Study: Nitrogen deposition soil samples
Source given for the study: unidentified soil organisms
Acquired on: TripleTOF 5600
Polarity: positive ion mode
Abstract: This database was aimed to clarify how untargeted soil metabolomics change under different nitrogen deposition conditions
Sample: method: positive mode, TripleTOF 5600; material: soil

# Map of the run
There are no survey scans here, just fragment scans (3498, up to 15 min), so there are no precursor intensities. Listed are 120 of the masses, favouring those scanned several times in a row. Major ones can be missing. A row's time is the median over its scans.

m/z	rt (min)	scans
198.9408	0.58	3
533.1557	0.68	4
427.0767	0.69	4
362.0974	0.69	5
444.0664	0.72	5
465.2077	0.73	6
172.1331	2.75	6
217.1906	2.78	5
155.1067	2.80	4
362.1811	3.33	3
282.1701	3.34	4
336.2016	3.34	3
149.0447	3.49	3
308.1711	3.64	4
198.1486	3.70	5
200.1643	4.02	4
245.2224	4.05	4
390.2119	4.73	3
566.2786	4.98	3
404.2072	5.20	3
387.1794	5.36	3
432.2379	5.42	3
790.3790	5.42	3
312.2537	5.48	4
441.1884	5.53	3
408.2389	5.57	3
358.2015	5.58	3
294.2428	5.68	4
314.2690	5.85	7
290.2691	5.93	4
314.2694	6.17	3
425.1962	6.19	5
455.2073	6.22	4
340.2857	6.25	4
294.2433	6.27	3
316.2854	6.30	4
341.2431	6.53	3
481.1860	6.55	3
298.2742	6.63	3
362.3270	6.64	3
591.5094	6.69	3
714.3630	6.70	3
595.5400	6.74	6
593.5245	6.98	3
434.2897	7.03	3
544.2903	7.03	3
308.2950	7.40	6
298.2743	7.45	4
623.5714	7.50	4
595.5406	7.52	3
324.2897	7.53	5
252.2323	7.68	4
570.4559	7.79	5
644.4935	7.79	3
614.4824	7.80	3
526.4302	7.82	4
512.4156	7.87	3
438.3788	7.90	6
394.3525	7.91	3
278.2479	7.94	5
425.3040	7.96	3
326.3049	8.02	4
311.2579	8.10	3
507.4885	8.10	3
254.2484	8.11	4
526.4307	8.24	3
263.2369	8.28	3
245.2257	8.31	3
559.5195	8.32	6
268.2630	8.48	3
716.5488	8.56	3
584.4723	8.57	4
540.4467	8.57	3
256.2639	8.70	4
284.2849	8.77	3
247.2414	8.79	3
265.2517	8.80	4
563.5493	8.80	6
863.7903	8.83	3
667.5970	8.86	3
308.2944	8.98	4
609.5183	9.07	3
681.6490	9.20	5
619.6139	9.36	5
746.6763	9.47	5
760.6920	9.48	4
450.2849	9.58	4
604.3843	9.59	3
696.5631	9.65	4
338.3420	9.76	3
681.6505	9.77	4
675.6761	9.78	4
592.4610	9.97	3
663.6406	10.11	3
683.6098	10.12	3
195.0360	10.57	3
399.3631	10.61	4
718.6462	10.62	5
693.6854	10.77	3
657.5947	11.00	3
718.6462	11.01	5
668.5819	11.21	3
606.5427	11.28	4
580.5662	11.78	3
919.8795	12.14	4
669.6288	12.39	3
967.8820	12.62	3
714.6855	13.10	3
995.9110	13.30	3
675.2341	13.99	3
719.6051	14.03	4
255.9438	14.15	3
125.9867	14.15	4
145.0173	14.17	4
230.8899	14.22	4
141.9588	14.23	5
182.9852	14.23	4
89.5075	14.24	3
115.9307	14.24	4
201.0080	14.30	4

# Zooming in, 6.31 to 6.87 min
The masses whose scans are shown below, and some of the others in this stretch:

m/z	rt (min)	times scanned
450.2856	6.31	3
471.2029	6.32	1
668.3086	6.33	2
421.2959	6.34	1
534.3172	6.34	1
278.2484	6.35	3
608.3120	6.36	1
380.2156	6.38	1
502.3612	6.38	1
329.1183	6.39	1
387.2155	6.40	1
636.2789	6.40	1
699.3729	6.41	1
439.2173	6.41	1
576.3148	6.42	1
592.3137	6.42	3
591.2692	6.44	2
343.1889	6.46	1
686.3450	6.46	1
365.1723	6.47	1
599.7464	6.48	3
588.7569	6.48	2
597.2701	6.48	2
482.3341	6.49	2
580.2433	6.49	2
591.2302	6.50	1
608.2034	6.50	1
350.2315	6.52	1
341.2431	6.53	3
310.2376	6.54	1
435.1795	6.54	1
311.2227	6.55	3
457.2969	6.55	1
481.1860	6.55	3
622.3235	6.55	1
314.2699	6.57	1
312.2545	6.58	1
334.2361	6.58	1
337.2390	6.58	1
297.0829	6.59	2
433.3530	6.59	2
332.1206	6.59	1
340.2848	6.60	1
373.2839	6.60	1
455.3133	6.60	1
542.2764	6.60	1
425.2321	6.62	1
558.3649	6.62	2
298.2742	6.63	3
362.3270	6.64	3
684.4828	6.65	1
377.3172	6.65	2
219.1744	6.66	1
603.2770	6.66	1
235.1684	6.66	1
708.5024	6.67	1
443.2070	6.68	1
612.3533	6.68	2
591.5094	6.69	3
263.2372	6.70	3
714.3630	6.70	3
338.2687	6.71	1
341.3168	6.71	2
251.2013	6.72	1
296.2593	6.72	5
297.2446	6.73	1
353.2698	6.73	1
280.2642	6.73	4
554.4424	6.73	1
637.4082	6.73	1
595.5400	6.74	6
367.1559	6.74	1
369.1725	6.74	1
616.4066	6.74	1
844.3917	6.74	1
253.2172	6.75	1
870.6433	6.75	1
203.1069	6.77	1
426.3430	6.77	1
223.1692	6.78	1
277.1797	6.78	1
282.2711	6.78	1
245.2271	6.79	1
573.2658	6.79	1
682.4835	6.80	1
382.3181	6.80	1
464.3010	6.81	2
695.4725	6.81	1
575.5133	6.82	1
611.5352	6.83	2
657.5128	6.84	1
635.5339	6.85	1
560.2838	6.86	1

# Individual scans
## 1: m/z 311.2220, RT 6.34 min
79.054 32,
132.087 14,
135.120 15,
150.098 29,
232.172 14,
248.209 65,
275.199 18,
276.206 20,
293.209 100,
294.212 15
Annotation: Tentative composition C18H31O4+.
Fragment ions: 293.209 C18H29O3+ (loss of H2O); 275.199 C18H27O2+ (loss of 2 H2O); 79.054 C6H7+

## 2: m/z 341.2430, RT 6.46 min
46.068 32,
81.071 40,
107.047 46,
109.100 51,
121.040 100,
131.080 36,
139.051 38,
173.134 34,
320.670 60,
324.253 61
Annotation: Low-mass fragments fit 81.071 C6H9+. Formula: undetermined. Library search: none.

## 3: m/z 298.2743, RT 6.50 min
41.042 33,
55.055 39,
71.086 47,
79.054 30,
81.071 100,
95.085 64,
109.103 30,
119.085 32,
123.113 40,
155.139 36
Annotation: Ion formula C18H36NO2+; adduct and structure open.
Fragment ions: 119.085 C9H11+; 95.085 C7H11+; 81.071 C6H9+; 79.054 C6H7+; 71.086 C5H11+; 55.055 C4H7+

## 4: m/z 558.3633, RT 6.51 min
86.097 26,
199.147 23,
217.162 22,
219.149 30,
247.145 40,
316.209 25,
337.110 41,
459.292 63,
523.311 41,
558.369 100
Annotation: Low-mass fragments fit 86.097 C5H12N+. Often a marker: 86.097 (leucine or isoleucine immonium); isomers are possible. Formula: undetermined. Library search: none.

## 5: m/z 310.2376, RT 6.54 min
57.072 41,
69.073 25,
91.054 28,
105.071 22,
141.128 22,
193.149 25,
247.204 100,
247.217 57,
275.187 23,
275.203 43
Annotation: Ion formula C18H32NO3+; adduct and structure open.
Fragment ions: 275.203 C18H27O2+ (loss of H2O + NH3); 247.204 C17H27O+ (loss of CH5NO2); 141.128 C9H17O+ (loss of C9H15NO2); 105.071 C8H9+; 91.054 C7H7+

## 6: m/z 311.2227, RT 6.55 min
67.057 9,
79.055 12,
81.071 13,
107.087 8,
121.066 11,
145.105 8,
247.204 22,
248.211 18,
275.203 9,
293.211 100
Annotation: Tentative composition C18H31O4+.
Fragment ions: 293.211 C18H29O3+ (loss of H2O); 275.203 C18H27O2+ (loss of 2 H2O); 247.204 C17H27O+ (loss of CH2O2 + H2O); 121.066 C8H9O+ (loss of C10H22O3); 107.087 C8H11+; 81.071 C6H9+; 79.055 C6H7+

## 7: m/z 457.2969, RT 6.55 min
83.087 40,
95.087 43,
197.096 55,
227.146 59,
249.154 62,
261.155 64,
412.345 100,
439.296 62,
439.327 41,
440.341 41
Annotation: Low-mass fragments fit 95.087 C7H11+, 83.087 C6H11+. Formula: undetermined. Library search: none.

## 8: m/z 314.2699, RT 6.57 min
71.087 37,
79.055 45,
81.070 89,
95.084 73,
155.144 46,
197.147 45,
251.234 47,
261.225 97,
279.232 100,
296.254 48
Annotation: Ion formula C18H36NO3+; adduct and structure open.
Fragment ions: 279.232 C18H31O2+ (loss of H2O + NH3); 155.144 C10H19O+ (loss of C8H17NO2); 95.084 C7H11+; 81.070 C6H9+; 79.055 C6H7+; 71.087 C5H11+

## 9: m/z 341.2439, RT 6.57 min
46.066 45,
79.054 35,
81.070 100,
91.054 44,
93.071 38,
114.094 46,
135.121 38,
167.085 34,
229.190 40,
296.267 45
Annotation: Low-mass fragments fit 93.071 C7H9+, 81.070 C6H9+, 46.066 C2H8N+. Formula: undetermined. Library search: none.

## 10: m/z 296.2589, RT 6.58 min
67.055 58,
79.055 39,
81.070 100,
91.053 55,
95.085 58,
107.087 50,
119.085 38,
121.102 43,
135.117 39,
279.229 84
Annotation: Ion formula C18H34NO2+; adduct and structure open.
Fragment ions: 135.117 C10H15+ (loss of C8H19NO2); 121.102 C9H13+ (loss of C9H21NO2); 119.085 C9H11+; 107.087 C8H11+ (loss of C10H23NO2); 95.085 C7H11+; 91.053 C7H7+; 81.070 C6H9+; 79.055 C6H7+; 67.055 C5H7+

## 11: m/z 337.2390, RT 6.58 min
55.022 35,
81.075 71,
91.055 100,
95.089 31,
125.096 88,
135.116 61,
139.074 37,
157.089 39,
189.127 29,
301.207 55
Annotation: Low-mass fragments fit 91.055 C7H7+. Often a marker: 91.055 (benzyl or tropylium); isomers are possible. Formula: undetermined. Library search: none.

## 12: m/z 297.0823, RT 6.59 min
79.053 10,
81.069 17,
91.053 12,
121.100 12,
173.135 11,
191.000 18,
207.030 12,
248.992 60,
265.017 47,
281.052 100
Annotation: Reads as siloxane background ion.

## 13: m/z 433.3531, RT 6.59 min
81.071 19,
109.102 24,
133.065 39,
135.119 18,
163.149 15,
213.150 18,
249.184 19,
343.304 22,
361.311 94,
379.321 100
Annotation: C24H49O6+; most likely C24H48O6 as [M+H]+. No structure assigned. Class: Fatty Acyls.
Possible structures for C24H48O6 [M+H]+ (probability): 0.12 Tetrasclerol F, CCCCCCCCCC(O)C(O)CCC(O)C(O)CCCCCCCCC(=O)O; 0.88 something else
Fragment ions: 379.321 C24H43O3+ (loss of 3 H2O); 361.311 C24H41O2+; 213.150 C12H21O3+; 163.149 C12H19+; 133.065 C9H9O+; 109.102 C8H13+; 81.071 C6H9+

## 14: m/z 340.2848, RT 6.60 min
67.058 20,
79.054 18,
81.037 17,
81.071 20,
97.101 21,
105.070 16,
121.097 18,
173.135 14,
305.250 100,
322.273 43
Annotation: Ion formula C20H38NO3+; adduct and structure open.
Fragment ions: 322.273 C20H36NO2+ (loss of H2O); 305.250 C20H33O2+ (loss of H2O + NH3); 105.070 C8H9+; 97.101 C7H13+; 81.071 C6H9+; 79.054 C6H7+

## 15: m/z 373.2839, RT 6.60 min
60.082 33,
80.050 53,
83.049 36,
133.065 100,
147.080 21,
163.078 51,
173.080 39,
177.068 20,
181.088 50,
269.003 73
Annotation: Low-mass fragments fit 80.050 C5H6N+, 60.082 C3H10N+. Formula: undetermined. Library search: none.

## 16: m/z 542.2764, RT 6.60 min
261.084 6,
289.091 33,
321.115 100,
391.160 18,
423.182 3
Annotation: Candidate ion formulas, none certain: C30H40NO8+, score 0.17. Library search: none.

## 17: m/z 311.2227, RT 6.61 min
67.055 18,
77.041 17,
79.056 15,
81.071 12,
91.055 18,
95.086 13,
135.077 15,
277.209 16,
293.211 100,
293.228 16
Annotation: C18H31O4+; most likely C18H30O4 as [M+H]+. No structure assigned.
Fragment ions: 293.211 C18H29O3+ (loss of H2O); 95.086 C7H11+; 91.055 C7H7+; 81.071 C6H9+; 67.055 C5H7+

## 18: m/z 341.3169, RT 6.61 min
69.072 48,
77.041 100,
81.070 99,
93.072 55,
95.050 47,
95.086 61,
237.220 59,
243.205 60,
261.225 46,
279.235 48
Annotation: Tentative composition C20H41N2O2+. This ion alone may not settle the call.
Fragment ions: 243.205 C13H27N2O2+ (loss of C7H14); 237.220 C16H29O+ (loss of C4H12N2O); 95.086 C7H11+; 95.050 C6H7O+; 81.070 C6H9+; 69.072 C5H9+

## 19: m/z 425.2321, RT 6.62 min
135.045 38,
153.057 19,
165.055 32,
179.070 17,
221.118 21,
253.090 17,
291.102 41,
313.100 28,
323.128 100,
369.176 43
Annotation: [M+H]+ of C26H32O5; a weak lead is Licoricidin, COc1c(CC=C(C)C)c(O)cc2c1CC(c1ccc(O)c(CC=C(C)C)c1O)CO2 or something close to it. Class: Isoflavonoids.
Possible structures for C26H32O5 [M+H]+ (probability): 0.35 Licoricidin, COc1c(CC=C(C)C)c(O)cc2c1CC(c1ccc(O)c(CC=C(C)C)c1O)CO2; 0.05 Kanzonol H, COc1c2c(cc3c1CCC(C)(C)O3)OCC(c1ccc(O)c(CC=C(C)C)c1O)C2; 0.04 COc1cc2c(c(O)c1CC=C(C)C)CC(c1ccc(O)c(CC=C(C)C)c1O)CO2; 0.56 something else
Fragment ions: 323.128 C20H19O4+ (loss of C6H14O); 221.118 C13H17O3+; 179.070 C10H11O3+; 165.055 C9H9O3+; 135.045 C8H7O2+

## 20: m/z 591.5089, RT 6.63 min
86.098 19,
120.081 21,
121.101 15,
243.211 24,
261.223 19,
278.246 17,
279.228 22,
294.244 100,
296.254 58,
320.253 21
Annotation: Low-mass fragments fit 120.081 C8H10N+, 86.098 C5H12N+. Often a marker: 120.081 (phenylalanine immonium), 86.098 (leucine or isoleucine immonium); isomers are possible. Formula: undetermined. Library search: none.

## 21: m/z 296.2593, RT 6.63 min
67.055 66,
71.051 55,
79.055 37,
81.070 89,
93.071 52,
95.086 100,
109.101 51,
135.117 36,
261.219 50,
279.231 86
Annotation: Ion formula C18H34NO2+; adduct and structure open.
Fragment ions: 279.231 C18H31O2+ (loss of NH3); 261.219 C18H29O+ (loss of H2O + NH3); 135.117 C10H15+ (loss of C8H19NO2); 109.101 C8H13+ (loss of C10H21NO2); 95.086 C7H11+; 93.071 C7H9+; 81.070 C6H9+; 79.055 C6H7+; 67.055 C5H7+

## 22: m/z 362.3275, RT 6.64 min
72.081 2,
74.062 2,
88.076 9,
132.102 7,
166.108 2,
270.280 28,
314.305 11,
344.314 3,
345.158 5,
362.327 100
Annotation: Ion formula C20H44NO4+; adduct and structure open. Class: Organonitrogen compounds.
Possible structures for C20H43NO4 [M+H]+ (probability): 0.23 3-[2,3-dihydroxypropyl(tetradecyl)amino]propane-1,2-diol, CCCCCCCCCCCCCCN(CC(O)CO)CC(O)CO; 0.77 something else
Fragment ions: 362.327 C20H44NO4+ (precursor); 344.314 C20H42NO3+ (loss of H2O); 314.305 C19H40NO2+ (loss of CH4O2); 270.280 C17H36NO+ (loss of C3H8O3); 166.108 C6H16NO4+ (loss of C14H28); 132.102 C6H14NO2+; 88.076 C4H10NO+; 74.062 C3H8NO+; 72.081 C4H10N+

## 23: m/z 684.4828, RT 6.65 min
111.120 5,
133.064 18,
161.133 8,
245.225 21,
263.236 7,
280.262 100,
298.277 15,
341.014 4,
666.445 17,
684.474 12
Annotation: Low-mass fragments fit 161.133 C12H17+. Candidate ion formulas, none certain: C41H66NO7+, score 0.34; C34H71NO10P+, score 0.18. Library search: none.

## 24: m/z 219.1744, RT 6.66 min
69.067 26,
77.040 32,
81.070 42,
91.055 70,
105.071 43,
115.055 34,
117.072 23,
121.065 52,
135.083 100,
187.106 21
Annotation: Ion formula C15H23O+; adduct and structure open.
Fragment ions: 121.065 C8H9O+ (loss of C7H14); 115.055 C9H7+; 105.071 C8H9+ (loss of C7H14O); 91.055 C7H7+ (loss of C8H16O); 81.070 C6H9+ (loss of C9H14O); 77.040 C6H5+ (loss of C9H18O)

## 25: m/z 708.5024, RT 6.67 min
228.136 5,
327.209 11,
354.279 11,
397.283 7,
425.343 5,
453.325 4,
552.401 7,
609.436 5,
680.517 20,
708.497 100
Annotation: Candidate ion formulas, none certain: C40H70NO9+, score 0.17. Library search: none.

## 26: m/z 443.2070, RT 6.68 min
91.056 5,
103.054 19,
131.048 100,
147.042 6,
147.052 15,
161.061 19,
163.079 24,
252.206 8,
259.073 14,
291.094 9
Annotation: Ion formula C25H31O7+; adduct and structure open. This ion alone may not settle the call.
Fragment ions: 161.061 C10H9O2+; 131.048 C9H7O+; 103.054 C8H7+; 91.056 C7H7+

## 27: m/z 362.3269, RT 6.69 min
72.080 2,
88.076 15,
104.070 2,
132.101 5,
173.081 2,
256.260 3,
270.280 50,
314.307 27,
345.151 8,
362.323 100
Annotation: Ion formula C20H44NO4+; adduct and structure open. Class: Organonitrogen compounds.
Possible structures for C20H43NO4 [M+H]+ (probability): 0.23 3-[2,3-dihydroxypropyl(tetradecyl)amino]propane-1,2-diol, CCCCCCCCCCCCCCN(CC(O)CO)CC(O)CO; 0.77 something else
Fragment ions: 362.323 C20H44NO4+ (precursor); 314.307 C19H40NO2+ (loss of CH4O2); 270.280 C17H36NO+ (loss of C3H8O3); 132.101 C6H14NO2+; 88.076 C4H10NO+

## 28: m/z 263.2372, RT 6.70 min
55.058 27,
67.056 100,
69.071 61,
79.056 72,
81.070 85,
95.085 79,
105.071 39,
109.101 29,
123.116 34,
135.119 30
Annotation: Ion formula C18H31O+; adduct and structure open. Class: Fatty Acyls.
Fragment ions: 123.116 C9H15+ (loss of C9H16O); 109.101 C8H13+ (loss of C10H18O); 105.071 C8H9+ (loss of C10H22O); 95.085 C7H11+ (loss of C11H20O); 81.070 C6H9+ (loss of C12H22O); 79.056 C6H7+ (loss of C12H24O); 69.071 C5H9+ (loss of C13H22O); 67.056 C5H7+ (loss of C13H24O)

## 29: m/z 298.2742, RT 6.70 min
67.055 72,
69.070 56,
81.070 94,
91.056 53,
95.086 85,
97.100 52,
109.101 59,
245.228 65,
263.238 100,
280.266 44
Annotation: Ion formula C18H36NO2+; adduct and structure open.
Fragment ions: 280.266 C18H34NO+ (loss of H2O); 263.238 C18H31O+ (loss of H2O + NH3); 245.228 C18H29+ (loss of 2 H2O + NH3); 109.101 C8H13+ (loss of C10H23NO2); 97.100 C7H13+; 95.086 C7H11+; 91.056 C7H7+; 81.070 C6H9+; 69.070 C5H9+; 67.055 C5H7+

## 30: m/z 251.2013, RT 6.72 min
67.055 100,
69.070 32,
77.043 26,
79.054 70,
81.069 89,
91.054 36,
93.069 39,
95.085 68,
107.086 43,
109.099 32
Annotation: Ion formula C16H27O2+; adduct and structure open. Class: Fatty Acyls.
Fragment ions: 107.086 C8H11+ (loss of C8H16O2); 95.085 C7H11+ (loss of C9H16O2); 93.069 C7H9+ (loss of C9H18O2); 91.054 C7H7+ (loss of C9H20O2); 81.069 C6H9+ (loss of C10H18O2); 79.054 C6H7+ (loss of C10H20O2); 69.070 C5H9+ (loss of C11H18O2); 67.055 C5H7+ (loss of C11H20O2)

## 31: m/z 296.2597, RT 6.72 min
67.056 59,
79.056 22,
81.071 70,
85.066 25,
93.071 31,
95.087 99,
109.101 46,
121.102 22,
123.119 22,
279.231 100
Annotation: Ion formula C18H34NO2+; adduct and structure open.
Fragment ions: 279.231 C18H31O2+ (loss of NH3); 121.102 C9H13+ (loss of C9H21NO2); 109.101 C8H13+ (loss of C10H21NO2); 95.087 C7H11+; 93.071 C7H9+; 85.066 C5H9O+; 81.071 C6H9+; 79.056 C6H7+

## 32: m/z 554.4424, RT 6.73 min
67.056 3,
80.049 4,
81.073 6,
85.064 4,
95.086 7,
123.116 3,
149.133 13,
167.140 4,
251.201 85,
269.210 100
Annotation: Ion formula C32H60NO6+; adduct and structure open.
Fragment ions: 269.210 C16H29O3+; 251.201 C16H27O2+; 149.133 C11H17+; 95.086 C7H11+; 85.064 C5H9O+

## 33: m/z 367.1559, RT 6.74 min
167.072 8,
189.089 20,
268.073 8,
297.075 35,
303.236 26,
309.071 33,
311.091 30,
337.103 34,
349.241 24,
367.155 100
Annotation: Tentative composition C22H23O5+. A better scan would help confirm this.

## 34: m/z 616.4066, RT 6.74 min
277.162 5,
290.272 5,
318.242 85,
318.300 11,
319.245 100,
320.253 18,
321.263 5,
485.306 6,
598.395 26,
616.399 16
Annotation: Tentative composition C33H54N5O6+. A better scan would help confirm this.
Fragment ions: 598.395 C33H52N5O5+ (loss of H2O); 320.253 C15H34N3O4+; 319.245 C24H31+; 318.300 C18H40NO3+; 277.162 C20H21O+

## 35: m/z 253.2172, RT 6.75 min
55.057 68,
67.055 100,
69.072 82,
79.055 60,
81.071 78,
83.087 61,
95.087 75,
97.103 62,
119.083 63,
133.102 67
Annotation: Ion formula C16H29O2+; adduct and structure open.
Fragment ions: 133.102 C10H13+; 97.103 C7H13+ (loss of C9H16O2); 83.087 C6H11+ (loss of C10H18O2); 81.071 C6H9+ (loss of C10H20O2); 79.055 C6H7+ (loss of C10H22O2); 67.055 C5H7+ (loss of C11H22O2)

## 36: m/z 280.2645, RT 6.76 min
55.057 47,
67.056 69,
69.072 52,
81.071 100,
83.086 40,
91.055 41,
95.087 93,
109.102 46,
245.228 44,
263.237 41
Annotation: Ion formula C18H34NO+; adduct and structure open.
Fragment ions: 263.237 C18H31O+ (loss of NH3); 245.228 C18H29+ (loss of H2O + NH3); 109.102 C8H13+ (loss of C10H21NO); 95.087 C7H11+ (loss of C11H23NO); 91.055 C7H7+; 83.086 C6H11+ (loss of C12H23NO); 81.071 C6H9+ (loss of C12H25NO)

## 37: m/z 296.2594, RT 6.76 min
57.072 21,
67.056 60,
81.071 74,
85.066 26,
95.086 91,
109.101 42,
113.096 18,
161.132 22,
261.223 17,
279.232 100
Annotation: Ion formula C18H34NO2+; adduct and structure open.
Fragment ions: 279.232 C18H31O2+ (loss of NH3); 261.223 C18H29O+ (loss of H2O + NH3); 161.132 C12H17+; 113.096 C7H13O+ (loss of C11H21NO); 109.101 C8H13+ (loss of C10H21NO2); 95.086 C7H11+; 85.066 C5H9O+; 81.071 C6H9+; 67.056 C5H7+

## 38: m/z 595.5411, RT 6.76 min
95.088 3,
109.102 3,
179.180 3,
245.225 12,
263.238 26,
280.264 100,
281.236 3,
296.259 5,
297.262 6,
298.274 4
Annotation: Tentative composition C36H71N2O4+.
Fragment ions: 298.274 C18H36NO2+; 296.259 C18H34NO2+; 280.264 C18H34NO+; 263.238 C18H31O+; 245.225 C18H29+

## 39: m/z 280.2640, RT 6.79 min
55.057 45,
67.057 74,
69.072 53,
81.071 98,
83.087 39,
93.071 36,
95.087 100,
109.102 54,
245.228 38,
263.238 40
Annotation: Ion formula C18H34NO+; adduct and structure open. Class: Fatty Acyls.
Fragment ions: 263.238 C18H31O+ (loss of NH3); 245.228 C18H29+ (loss of H2O + NH3); 109.102 C8H13+ (loss of C10H21NO); 95.087 C7H11+ (loss of C11H23NO); 93.071 C7H9+ (loss of C11H25NO); 83.087 C6H11+ (loss of C12H23NO); 81.071 C6H9+ (loss of C12H25NO)

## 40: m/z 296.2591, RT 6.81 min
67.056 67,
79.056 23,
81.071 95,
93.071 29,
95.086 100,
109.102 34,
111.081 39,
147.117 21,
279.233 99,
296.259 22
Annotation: Ion formula C18H34NO2+; adduct and structure open.
Fragment ions: 296.259 C18H34NO2+ (precursor); 279.233 C18H31O2+ (loss of NH3); 147.117 C11H15+; 111.081 C7H11O+ (loss of C11H23NO); 109.102 C8H13+ (loss of C10H21NO2); 95.086 C7H11+; 93.071 C7H9+; 81.071 C6H9+; 79.056 C6H7+; 67.056 C5H7+

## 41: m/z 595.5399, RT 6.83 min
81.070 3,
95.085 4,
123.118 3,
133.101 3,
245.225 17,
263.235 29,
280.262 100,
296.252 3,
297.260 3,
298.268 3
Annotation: Tentative composition C36H71N2O4+.
Fragment ions: 280.262 C18H34NO+

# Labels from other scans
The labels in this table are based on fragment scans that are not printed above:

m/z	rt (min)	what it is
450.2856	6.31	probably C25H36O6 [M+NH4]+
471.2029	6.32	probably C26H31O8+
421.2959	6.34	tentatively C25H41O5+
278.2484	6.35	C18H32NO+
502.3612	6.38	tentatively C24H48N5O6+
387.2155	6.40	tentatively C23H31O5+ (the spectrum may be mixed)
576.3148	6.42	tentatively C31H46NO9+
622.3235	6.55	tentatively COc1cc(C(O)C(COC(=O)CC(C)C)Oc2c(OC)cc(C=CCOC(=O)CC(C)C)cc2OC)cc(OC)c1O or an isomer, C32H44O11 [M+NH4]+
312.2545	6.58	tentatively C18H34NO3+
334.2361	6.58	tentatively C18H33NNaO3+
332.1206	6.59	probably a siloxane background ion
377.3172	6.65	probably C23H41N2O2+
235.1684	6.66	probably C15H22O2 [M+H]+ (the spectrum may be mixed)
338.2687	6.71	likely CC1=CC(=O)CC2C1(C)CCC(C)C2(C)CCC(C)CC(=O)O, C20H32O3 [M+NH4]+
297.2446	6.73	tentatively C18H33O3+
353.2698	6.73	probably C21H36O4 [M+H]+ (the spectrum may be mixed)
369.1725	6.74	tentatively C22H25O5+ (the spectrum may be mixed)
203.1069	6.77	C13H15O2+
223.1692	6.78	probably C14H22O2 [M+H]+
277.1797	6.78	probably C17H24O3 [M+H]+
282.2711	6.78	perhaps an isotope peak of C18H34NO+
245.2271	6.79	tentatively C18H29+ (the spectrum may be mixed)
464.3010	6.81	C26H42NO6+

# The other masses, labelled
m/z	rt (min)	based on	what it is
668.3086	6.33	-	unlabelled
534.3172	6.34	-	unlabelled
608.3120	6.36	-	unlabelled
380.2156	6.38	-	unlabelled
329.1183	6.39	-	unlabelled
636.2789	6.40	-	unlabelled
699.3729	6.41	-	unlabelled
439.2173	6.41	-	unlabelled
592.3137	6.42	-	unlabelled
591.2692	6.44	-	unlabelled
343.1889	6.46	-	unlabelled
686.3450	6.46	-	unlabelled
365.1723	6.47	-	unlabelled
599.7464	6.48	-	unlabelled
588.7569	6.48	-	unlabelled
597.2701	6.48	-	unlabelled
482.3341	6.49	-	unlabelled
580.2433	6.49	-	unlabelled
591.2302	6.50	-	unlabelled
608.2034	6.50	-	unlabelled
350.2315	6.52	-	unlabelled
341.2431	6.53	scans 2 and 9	unlabelled
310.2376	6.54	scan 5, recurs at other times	C18H32NO3+ (perhaps background, or a peak's tail)
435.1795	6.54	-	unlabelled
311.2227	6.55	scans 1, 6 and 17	probably C18H30O4 [M+H]+
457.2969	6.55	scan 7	unlabelled
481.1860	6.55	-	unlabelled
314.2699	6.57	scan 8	C18H36NO3+
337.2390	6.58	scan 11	unlabelled
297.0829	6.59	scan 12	probably a siloxane background ion
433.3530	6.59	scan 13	probably C24H48O6 [M+H]+
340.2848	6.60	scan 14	C20H38NO3+
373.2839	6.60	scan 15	unlabelled
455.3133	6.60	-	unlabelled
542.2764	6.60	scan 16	unlabelled
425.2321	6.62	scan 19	tentatively Licoricidin or an isomer, C26H32O5 [M+H]+
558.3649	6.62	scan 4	unlabelled
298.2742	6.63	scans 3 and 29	C18H36NO2+
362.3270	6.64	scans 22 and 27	C20H44NO4+
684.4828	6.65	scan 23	unlabelled
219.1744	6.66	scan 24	C15H23O+
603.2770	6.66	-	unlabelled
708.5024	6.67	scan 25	unlabelled
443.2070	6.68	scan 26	probably C25H31O7+
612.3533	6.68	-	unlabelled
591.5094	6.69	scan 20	unlabelled
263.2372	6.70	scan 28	C18H31O+
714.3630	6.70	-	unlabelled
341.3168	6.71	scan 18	tentatively C20H41N2O2+
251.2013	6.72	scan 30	C16H27O2+
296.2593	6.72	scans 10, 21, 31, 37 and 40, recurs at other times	C18H34NO2+ (perhaps background, or a peak's tail)
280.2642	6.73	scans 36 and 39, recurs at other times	C18H34NO+ (perhaps background, or a peak's tail)
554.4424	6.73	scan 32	C32H60NO6+
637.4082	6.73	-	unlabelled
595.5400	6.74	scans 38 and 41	tentatively C36H71N2O4+
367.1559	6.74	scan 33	tentatively C22H23O5+
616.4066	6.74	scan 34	tentatively C33H54N5O6+
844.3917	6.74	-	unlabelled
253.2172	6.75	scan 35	C16H29O2+
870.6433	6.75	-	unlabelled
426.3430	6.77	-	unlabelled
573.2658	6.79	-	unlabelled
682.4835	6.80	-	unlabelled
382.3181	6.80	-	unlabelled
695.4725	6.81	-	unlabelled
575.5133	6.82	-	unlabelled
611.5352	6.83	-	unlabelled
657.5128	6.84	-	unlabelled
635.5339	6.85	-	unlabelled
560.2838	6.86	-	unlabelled